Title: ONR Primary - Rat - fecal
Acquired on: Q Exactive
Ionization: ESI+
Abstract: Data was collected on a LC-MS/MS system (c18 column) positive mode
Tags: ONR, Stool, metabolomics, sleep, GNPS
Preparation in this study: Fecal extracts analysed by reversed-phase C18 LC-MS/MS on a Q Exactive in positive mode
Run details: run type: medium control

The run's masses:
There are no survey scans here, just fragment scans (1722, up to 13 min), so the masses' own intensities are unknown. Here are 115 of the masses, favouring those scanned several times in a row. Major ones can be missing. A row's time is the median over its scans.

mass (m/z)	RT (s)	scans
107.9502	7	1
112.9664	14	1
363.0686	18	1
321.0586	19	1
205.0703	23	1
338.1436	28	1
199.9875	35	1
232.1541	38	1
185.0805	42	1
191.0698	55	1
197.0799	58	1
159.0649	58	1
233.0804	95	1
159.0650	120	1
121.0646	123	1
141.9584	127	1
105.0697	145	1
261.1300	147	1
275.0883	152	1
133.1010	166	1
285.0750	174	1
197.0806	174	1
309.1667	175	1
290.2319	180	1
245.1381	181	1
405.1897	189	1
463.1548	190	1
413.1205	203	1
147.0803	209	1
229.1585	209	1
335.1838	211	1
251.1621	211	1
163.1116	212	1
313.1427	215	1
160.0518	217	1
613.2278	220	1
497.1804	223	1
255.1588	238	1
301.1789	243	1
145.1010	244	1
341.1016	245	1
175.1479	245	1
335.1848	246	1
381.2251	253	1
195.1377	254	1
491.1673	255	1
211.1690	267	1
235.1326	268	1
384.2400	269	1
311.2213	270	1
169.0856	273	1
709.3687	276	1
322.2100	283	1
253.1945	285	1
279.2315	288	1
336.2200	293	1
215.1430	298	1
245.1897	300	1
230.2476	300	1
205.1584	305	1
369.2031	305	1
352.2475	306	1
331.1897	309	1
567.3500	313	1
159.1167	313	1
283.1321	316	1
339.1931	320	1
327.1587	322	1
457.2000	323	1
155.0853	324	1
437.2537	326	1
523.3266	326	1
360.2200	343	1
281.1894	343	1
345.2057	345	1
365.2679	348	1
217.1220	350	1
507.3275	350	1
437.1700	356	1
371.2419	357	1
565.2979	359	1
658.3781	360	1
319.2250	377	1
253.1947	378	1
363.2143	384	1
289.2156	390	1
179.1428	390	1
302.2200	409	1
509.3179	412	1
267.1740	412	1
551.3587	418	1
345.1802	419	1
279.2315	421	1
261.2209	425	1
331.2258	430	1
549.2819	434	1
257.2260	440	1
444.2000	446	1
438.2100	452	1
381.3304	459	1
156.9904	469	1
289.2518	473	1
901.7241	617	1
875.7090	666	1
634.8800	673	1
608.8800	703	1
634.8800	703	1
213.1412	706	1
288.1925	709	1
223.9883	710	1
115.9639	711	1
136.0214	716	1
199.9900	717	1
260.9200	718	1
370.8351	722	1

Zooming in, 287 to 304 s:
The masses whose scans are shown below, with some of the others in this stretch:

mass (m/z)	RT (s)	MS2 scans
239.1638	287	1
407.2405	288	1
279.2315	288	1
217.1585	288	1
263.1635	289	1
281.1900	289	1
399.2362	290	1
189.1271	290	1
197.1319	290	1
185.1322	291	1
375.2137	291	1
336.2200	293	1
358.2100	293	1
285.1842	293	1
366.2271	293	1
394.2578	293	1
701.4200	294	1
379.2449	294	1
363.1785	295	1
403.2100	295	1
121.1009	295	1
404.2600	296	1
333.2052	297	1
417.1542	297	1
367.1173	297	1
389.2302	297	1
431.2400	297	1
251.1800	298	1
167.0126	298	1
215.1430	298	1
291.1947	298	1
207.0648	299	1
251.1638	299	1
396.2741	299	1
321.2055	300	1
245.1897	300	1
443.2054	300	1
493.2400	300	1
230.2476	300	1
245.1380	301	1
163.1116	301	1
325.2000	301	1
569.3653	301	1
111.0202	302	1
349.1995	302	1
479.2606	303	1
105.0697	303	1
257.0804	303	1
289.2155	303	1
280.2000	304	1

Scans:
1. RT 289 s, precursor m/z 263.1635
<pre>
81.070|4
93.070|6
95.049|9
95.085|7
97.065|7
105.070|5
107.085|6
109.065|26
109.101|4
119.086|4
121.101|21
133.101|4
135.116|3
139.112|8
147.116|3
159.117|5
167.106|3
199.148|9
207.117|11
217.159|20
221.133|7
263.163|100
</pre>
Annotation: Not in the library, but it fragments like 7-ethenyl-1,4a,7-trimethyl-6-oxo-2,3,4,8,8a,9,10,10a-octahydrophenanthrene-1-carboxylic acid (C=CC1(C)CC2CCC3C(C)(C(=O)O)CCCC3(C)C2=CC1=O) offset by -54.0470 = -C4H6. So [M+H]+ of C16H22O3. The link is tentative.
Peaks: 81.070 C6H9+ (loss of C10H14O3) | 93.070 C7H9+ (loss of C9H14O3) | 95.049 C6H7O+ (loss of C10H16O2) | 95.085 C7H11+ (loss of C9H12O3) | 105.070 C8H9+ (loss of C8H14O3) | 107.085 C8H11+ (loss of C8H12O3) | 109.065 C7H9O+ (loss of C9H14O2) | 109.101 C8H13+ (loss of C8H10O3) | 119.086 C9H11+ (loss of C7H12O3) | 121.101 C9H13+ (loss of C7H10O3) | 133.101 C10H13+ (loss of C6H10O3) | 135.116 C10H15+ (loss of C6H8O3) | 139.112 C9H15O+ (loss of C7H8O2) | 147.116 C11H15+ (loss of C5H8O3) | 159.117 C12H15+ (loss of C4H8O3) | 199.148 C15H19+ (loss of CH2O2 + H2O) | 217.159 C15H21O+ (loss of CH2O2) | 263.163 C16H23O3+ precursor

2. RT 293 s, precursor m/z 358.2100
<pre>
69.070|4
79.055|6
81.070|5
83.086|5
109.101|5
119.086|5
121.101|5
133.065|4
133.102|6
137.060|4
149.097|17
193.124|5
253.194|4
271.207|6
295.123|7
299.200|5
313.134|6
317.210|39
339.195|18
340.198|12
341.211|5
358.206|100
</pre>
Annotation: Fragments with one fitting formula: 133.102 C10H13+, 121.101 C9H13+, 119.086 C9H11+, 109.101 C8H13+, 83.086 C6H11+, 81.070 C6H9+, 79.055 C6H7+, 69.070 C5H9+.

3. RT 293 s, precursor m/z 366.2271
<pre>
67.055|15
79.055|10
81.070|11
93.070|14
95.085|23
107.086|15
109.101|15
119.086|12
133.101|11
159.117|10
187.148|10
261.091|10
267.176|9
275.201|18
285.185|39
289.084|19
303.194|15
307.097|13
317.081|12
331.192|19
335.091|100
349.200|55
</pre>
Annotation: Best ion formula, uncertain: C20H32NO5+. (p = 0.83).
Ranked candidates for C20H28O5 [M+NH4]+: CC1CC2OC(=O)C3(C)CCCC(C)(C23)C12CCC1(COC(=O)C1)O2, p=0.14 | C=C1CCC2C(C)(C=O)C(O)CCC2(C)C1CC=C1C(=O)OCC1O, p=0.13 | other, p=0.73
Peaks: 67.055 C5H7+ | 79.055 C6H7+ | 81.070 C6H9+ | 93.070 C7H9+ | 95.085 C7H11+ | 107.086 C8H11+ | 109.101 C8H13+ | 119.086 C9H11+ | 133.101 C10H13+ | 159.117 C12H15+ | 187.148 C14H19+ (loss of C6H13NO5) | 275.201 C18H27O2+ (loss of C2H5NO3) | 285.185 C19H25O2+ | 303.194 C19H27O3+ (loss of CH5NO2) | 349.200 C20H29O5+ (loss of NH3)

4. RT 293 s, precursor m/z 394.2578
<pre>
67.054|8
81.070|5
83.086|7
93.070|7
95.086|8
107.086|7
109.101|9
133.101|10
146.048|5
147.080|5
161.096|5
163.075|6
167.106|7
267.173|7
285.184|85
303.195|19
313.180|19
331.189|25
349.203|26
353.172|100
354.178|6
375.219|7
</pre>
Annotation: Likely formula C22H32O5 ([M+NH4]+, ion C22H36NO5+). (p = 0.96).
Ranked candidates for C22H32O5 [M+NH4]+: CCOC1C=C(CCC2(C)C(C)CCC3(C)C(C(=O)O)=CCCC32)C(=O)O1, p=0.07 | CCOC1OC(=O)C2=C1C1(C)CCC3C(C)(C(=O)O)CCCC3(C)C1CC2 (in silico), p=0.04 | CCOC12CC3C(CCC4C(C)(C(=O)O)CCCC34C)C(C)C1=CC(=O)O2 (in silico), p=0.03 | other, p=0.86
Peaks: 67.054 C5H7+ | 81.070 C6H9+ | 83.086 C6H11+ | 93.070 C7H9+ | 95.086 C7H11+ | 107.086 C8H11+ | 109.101 C8H13+ | 133.101 C10H13+ | 147.080 C10H11O+ | 161.096 C11H13O+ | 163.075 C10H11O2+ | 167.106 C10H15O2+ | 285.184 C19H25O2+ | 303.195 C19H27O3+ (loss of C3H9NO2) | 313.180 C20H25O3+ | 331.189 C20H27O4+

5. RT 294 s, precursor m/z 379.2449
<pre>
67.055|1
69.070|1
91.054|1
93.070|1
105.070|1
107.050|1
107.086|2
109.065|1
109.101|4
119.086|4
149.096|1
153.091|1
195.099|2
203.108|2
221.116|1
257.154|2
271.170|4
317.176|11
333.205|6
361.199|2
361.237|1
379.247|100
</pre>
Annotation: Best ion formula, uncertain: C20H36NaO5+.

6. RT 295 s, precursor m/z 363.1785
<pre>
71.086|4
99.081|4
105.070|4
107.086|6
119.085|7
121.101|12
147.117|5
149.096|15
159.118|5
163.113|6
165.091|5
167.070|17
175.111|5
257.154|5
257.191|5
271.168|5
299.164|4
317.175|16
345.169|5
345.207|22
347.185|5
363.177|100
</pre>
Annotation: Precursor loses H2O to 345.169, CH2O2 + H2O to 299.164. Fragments with one fitting formula: 165.091 C10H13O2+, 149.096 C10H13O+, 147.117 C11H15+, 121.101 C9H13+, 119.085 C9H11+, 107.086 C8H11+, 105.070 C8H9+, 99.081 C6H11O+, 71.086 C5H11+.

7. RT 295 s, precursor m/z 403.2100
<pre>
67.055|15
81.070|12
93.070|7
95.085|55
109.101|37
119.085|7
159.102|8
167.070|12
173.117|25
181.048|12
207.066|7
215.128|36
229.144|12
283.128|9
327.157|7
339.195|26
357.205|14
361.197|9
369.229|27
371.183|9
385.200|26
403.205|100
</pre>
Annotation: Precursor loses H2O to 385.200, CH4O to 371.183, CH2O2 to 357.205, CH2O2 + H2O to 339.195. Fragments with one fitting formula: 173.117 C9H17O3+, 159.102 C8H15O3+, 119.085 C9H11+, 109.101 C8H13+, 95.085 C7H11+, 93.070 C7H9+, 81.070 C6H9+, 67.055 C5H7+.

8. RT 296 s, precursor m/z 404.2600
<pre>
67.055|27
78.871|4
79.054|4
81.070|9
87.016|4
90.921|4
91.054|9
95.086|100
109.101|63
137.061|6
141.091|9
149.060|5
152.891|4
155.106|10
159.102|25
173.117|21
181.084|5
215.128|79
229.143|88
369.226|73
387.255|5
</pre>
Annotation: Fragments with one fitting formula: 173.117 C9H17O3+, 159.102 C8H15O3+, 155.106 C9H15O2+, 141.091 C8H13O2+, 109.101 C8H13+, 95.086 C7H11+, 91.054 C7H7+, 81.070 C6H9+, 67.055 C5H7+.

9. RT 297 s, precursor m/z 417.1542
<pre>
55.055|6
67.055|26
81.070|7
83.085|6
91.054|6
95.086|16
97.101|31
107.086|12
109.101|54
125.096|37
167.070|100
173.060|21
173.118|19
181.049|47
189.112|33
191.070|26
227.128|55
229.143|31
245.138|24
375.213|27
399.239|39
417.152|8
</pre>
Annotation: Best ion formula, uncertain: C22H25O8+. This scan alone may not settle the call. (p = 0.84).
Peaks: 55.055 C4H7+ | 67.055 C5H7+ | 81.070 C6H9+ | 83.085 C6H11+ | 91.054 C7H7+ | 95.086 C7H11+ | 97.101 C7H13+ | 107.086 C8H11+ | 109.101 C8H13+ | 125.096 C8H13O+ | 167.070 C9H11O3+ | 173.060 C11H9O2+ | 173.118 C9H17O3+ | 181.049 C9H9O4+ | 189.112 C9H17O4+ | 191.070 C11H11O3+ | 227.128 C12H19O4+ (loss of C10H6O4) | 417.152 C22H25O8+ precursor

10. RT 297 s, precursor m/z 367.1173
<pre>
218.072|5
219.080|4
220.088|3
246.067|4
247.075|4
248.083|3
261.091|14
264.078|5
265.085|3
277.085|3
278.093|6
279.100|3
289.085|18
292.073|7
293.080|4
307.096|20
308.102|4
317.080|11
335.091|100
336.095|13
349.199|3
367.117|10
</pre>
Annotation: Ion formula C21H19O6+; adduct and structure open. (p = 0.99).
Peaks: 219.080 C16H11O+ (loss of C5H8O5) | 247.075 C17H11O2+ (loss of C4H8O4) | 261.091 C18H13O2+ (loss of C3H6O4) | 289.085 C19H13O3+ (loss of C2H6O3) | 293.080 C18H13O4+ (loss of C3H6O2) | 307.096 C19H15O4+ (loss of C2H4O2) | 317.080 C20H13O4+ | 335.091 C20H15O5+ (loss of CH4O) | 367.117 C21H19O6+ precursor

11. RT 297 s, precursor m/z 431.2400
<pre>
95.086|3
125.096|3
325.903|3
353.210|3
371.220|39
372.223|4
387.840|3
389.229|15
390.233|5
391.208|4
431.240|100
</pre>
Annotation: Ion formula C23H36NaO6+; adduct and structure open. (p = 0.98).
Peaks: 95.086 C7H11+ | 125.096 C8H13O+ | 353.210 C21H30NaO3+ (loss of C2H6O3) | 371.220 C21H32NaO4+ (loss of C2H4O2) | 389.229 C21H34NaO5+ (loss of C2H2O) | 391.208 C20H32NaO6+ (loss of C3H4) | 431.240 C23H36NaO6+ precursor

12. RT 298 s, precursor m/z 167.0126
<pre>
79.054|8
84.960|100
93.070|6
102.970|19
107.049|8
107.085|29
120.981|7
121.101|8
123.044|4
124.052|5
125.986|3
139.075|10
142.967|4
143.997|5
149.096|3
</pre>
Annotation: Likely calcium adduct ion: CaC5H7N2O2+. (p = 0.54)

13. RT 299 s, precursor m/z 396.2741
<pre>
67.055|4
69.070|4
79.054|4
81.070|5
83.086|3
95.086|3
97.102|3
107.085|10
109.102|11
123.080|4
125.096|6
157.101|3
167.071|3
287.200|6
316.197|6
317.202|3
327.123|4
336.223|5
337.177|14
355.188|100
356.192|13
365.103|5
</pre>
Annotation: Best ion formula, uncertain: C22H38NO5+. Some main peaks are unassigned, so the spectrum may be mixed.

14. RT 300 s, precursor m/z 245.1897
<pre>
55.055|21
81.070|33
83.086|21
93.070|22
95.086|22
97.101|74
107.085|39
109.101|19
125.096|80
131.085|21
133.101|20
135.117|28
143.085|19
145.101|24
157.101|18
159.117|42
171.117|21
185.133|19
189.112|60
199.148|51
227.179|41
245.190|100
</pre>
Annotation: Ion formula C17H25O+; adduct and structure open. (p = 1.00).
Peaks: 55.055 C4H7+ (loss of C13H18O) | 81.070 C6H9+ (loss of C11H16O) | 83.086 C6H11+ (loss of C11H14O) | 93.070 C7H9+ (loss of C10H16O) | 95.086 C7H11+ (loss of C10H14O) | 97.101 C7H13+ (loss of C10H12O) | 107.085 C8H11+ (loss of C9H14O) | 109.101 C8H13+ (loss of C9H12O) | 125.096 C8H13O+ (loss of C9H12) | 131.085 C10H11+ (loss of C7H14O) | 133.101 C10H13+ (loss of C7H12O) | 135.117 C10H15+ (loss of C7H10O) | 143.085 C11H11+ (loss of C6H14O) | 145.101 C11H13+ (loss of C6H12O) | 157.101 C12H13+ (loss of C5H12O) | 159.117 C12H15+ (loss of C5H10O) | 171.117 C13H15+ (loss of C4H10O) | 185.133 C14H17+ (loss of C3H8O) | 199.148 C15H19+ (loss of C2H6O) | 227.179 C17H23+ (loss of H2O) | 245.190 C17H25O+ precursor

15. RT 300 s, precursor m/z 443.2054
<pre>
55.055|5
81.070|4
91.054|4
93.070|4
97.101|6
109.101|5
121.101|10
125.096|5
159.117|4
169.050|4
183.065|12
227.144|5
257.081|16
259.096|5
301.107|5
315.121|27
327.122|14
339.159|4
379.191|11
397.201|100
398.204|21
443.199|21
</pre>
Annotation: Precursor loses CH2O2 to 397.201, CH2O2 + H2O to 379.191. Fragments with one fitting formula: 125.096 C8H13O+, 121.101 C9H13+, 109.101 C8H13+, 97.101 C7H13+.

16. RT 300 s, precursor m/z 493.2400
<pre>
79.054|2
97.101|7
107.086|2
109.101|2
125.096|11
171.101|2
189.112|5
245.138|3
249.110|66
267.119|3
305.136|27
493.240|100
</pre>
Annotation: Likely formula C24H38O9 ([M+Na]+, ion C24H38NaO9+). (p = 0.71).
Peaks: 97.101 C7H13+ | 125.096 C8H13O+ | 189.112 C9H17O4+ | 245.138 C12H21O5+ | 249.110 C12H18NaO4+ | 305.136 C15H22NaO5+ (loss of C9H16O4) | 493.240 C24H38NaO9+ precursor

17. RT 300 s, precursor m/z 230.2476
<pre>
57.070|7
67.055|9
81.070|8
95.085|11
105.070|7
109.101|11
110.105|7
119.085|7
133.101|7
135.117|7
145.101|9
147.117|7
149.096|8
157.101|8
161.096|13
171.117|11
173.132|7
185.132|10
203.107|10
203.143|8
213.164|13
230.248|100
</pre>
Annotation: Ion formula C14H32NO+; adduct and structure open. This scan alone may not settle the call.

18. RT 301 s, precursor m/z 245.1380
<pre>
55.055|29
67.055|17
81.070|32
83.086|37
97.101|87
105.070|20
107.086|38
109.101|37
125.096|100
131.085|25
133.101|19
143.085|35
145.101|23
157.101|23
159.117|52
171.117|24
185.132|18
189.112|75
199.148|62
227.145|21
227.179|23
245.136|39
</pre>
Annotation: Ion formula C12H21O5+; adduct and structure open. This ion alone may not settle the call. (p = 0.94).
Peaks: 55.055 C4H7+ (loss of C8H14O5) | 67.055 C5H7+ (loss of C7H14O5) | 81.070 C6H9+ (loss of C6H12O5) | 83.086 C6H11+ (loss of C6H10O5) | 97.101 C7H13+ (loss of C5H8O5) | 105.070 C8H9+ | 107.086 C8H11+ (loss of C4H10O5) | 109.101 C8H13+ (loss of C4H8O5) | 125.096 C8H13O+ (loss of C4H8O4) | 131.085 C10H11+ | 133.101 C10H13+ | 143.085 C11H11+ | 145.101 C11H13+ | 189.112 C9H17O4+ (loss of C3H4O) | 245.136 C12H21O5+ precursor

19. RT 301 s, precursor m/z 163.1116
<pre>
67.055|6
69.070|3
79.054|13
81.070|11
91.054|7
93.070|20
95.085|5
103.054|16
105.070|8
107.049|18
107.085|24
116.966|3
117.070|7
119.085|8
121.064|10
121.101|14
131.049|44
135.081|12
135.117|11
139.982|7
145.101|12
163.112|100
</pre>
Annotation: Ion formula C11H15O+; adduct and structure open. (p = 1.00).
Peaks: 67.055 C5H7+ (loss of C6H8O) | 69.070 C5H9+ (loss of C6H6O) | 79.054 C6H7+ (loss of C5H8O) | 81.070 C6H9+ (loss of C5H6O) | 91.054 C7H7+ (loss of C4H8O) | 93.070 C7H9+ (loss of C4H6O) | 95.085 C7H11+ (loss of C4H4O) | 103.054 C8H7+ (loss of C3H8O) | 105.070 C8H9+ (loss of C3H6O) | 107.049 C7H7O+ (loss of C4H8) | 107.085 C8H11+ (loss of C3H4O) | 117.070 C9H9+ (loss of C2H6O) | 119.085 C9H11+ (loss of C2H4O) | 121.064 C8H9O+ (loss of C3H6) | 121.101 C9H13+ (loss of C2H2O) | 135.081 C9H11O+ (loss of C2H4) | 135.117 C10H15+ (loss of CO) | 145.101 C11H13+ (loss of H2O) | 163.112 C11H15O+ precursor

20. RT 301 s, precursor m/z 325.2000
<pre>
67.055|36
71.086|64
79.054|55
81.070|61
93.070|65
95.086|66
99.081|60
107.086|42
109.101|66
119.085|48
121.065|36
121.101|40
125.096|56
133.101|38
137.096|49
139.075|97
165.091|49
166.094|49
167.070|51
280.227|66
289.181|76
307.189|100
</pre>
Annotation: Likely formula C18H28O5 ([M+H]+, ion C18H29O5+). (p = 0.74).
Peaks: 67.055 C5H7+ | 71.086 C5H11+ | 79.054 C6H7+ | 81.070 C6H9+ | 93.070 C7H9+ | 95.086 C7H11+ | 99.081 C6H11O+ | 107.086 C8H11+ | 109.101 C8H13+ | 119.085 C9H11+ | 121.065 C8H9O+ | 121.101 C9H13+ | 125.096 C8H13O+ | 133.101 C10H13+ (loss of C8H16O5) | 137.096 C9H13O+ (loss of C9H16O4) | 139.075 C8H11O2+ (loss of C10H18O3) | 165.091 C10H13O2+ (loss of C8H16O3) | 167.070 C9H11O3+ (loss of C9H18O2) | 307.189 C18H27O4+ (loss of H2O)

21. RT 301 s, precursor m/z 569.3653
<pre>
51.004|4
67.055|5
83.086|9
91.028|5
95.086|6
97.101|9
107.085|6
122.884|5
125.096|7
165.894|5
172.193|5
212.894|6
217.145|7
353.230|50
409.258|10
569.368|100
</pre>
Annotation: Fragments with one fitting formula: 125.096 C8H13O+, 107.085 C8H11+, 97.101 C7H13+, 95.086 C7H11+, 83.086 C6H11+, 67.055 C5H7+.

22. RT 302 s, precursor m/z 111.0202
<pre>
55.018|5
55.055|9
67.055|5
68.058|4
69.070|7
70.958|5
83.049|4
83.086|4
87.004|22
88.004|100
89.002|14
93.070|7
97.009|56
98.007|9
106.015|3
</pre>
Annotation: No confident match or formula.

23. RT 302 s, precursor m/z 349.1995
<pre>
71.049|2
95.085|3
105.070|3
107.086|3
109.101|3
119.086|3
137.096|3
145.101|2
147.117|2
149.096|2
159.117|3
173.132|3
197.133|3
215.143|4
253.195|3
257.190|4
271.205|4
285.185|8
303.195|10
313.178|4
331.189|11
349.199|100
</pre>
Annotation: Best ion formula, uncertain: C18H30NaO5+. This ion alone may not settle the call. (p = 0.90).
Peaks: 71.049 C4H7O+ | 95.085 C7H11+ | 105.070 C8H9+ | 107.086 C8H11+ | 109.101 C8H13+ | 119.086 C9H11+ | 137.096 C9H13O+ | 145.101 C11H13+ | 147.117 C11H15+ | 149.096 C10H13O+ | 159.117 C12H15+ | 173.132 C13H17+ | 197.133 C15H17+ | 215.143 C15H19O+ | 257.190 C18H25O+ | 349.199 C18H30NaO5+ precursor

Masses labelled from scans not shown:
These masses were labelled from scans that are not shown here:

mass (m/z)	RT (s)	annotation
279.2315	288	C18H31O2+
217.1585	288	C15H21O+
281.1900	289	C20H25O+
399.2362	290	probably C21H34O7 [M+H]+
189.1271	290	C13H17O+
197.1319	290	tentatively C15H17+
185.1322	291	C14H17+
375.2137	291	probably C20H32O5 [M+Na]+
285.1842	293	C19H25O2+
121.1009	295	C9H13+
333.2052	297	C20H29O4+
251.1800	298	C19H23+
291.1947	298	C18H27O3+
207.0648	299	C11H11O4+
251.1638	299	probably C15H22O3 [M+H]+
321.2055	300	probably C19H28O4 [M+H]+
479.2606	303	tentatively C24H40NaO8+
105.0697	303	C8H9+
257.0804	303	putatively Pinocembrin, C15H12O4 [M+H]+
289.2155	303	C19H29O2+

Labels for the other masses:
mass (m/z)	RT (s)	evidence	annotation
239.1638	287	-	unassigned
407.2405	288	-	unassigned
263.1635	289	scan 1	probably C16H22O3 [M+H]+
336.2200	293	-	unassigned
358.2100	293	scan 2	unassigned
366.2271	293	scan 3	tentatively C20H32NO5+
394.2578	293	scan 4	probably C22H32O5 [M+NH4]+
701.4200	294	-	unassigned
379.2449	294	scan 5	tentatively C20H36NaO5+
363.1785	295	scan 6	unassigned
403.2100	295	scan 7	unassigned
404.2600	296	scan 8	unassigned
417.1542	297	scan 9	tentatively C22H25O8+
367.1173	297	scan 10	C21H19O6+
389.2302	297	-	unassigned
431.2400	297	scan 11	C23H36NaO6+
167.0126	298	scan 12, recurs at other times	probably a calcium adduct ion (perhaps background, or a peak's tail)
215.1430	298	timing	probably [M+H-2H2O]+ of the molecule that gives 251.1638 (C15H22O3)
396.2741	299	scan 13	tentatively C22H38NO5+ (the spectrum may be mixed)
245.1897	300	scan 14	C17H25O+
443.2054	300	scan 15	unassigned
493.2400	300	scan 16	probably C24H38O9 [M+Na]+
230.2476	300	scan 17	probably C14H32NO+
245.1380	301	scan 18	probably C12H21O5+
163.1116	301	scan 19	C11H15O+
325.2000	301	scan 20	probably C18H28O5 [M+H]+
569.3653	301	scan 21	unassigned
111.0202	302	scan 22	unassigned
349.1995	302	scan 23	tentatively C18H30NaO5+
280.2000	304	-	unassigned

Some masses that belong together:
- At 299 s, 2 masses probably come from one molecule, C15H22O3: 251.1638 [M+H]+ and 215.1430 [M+H-2H2O]+.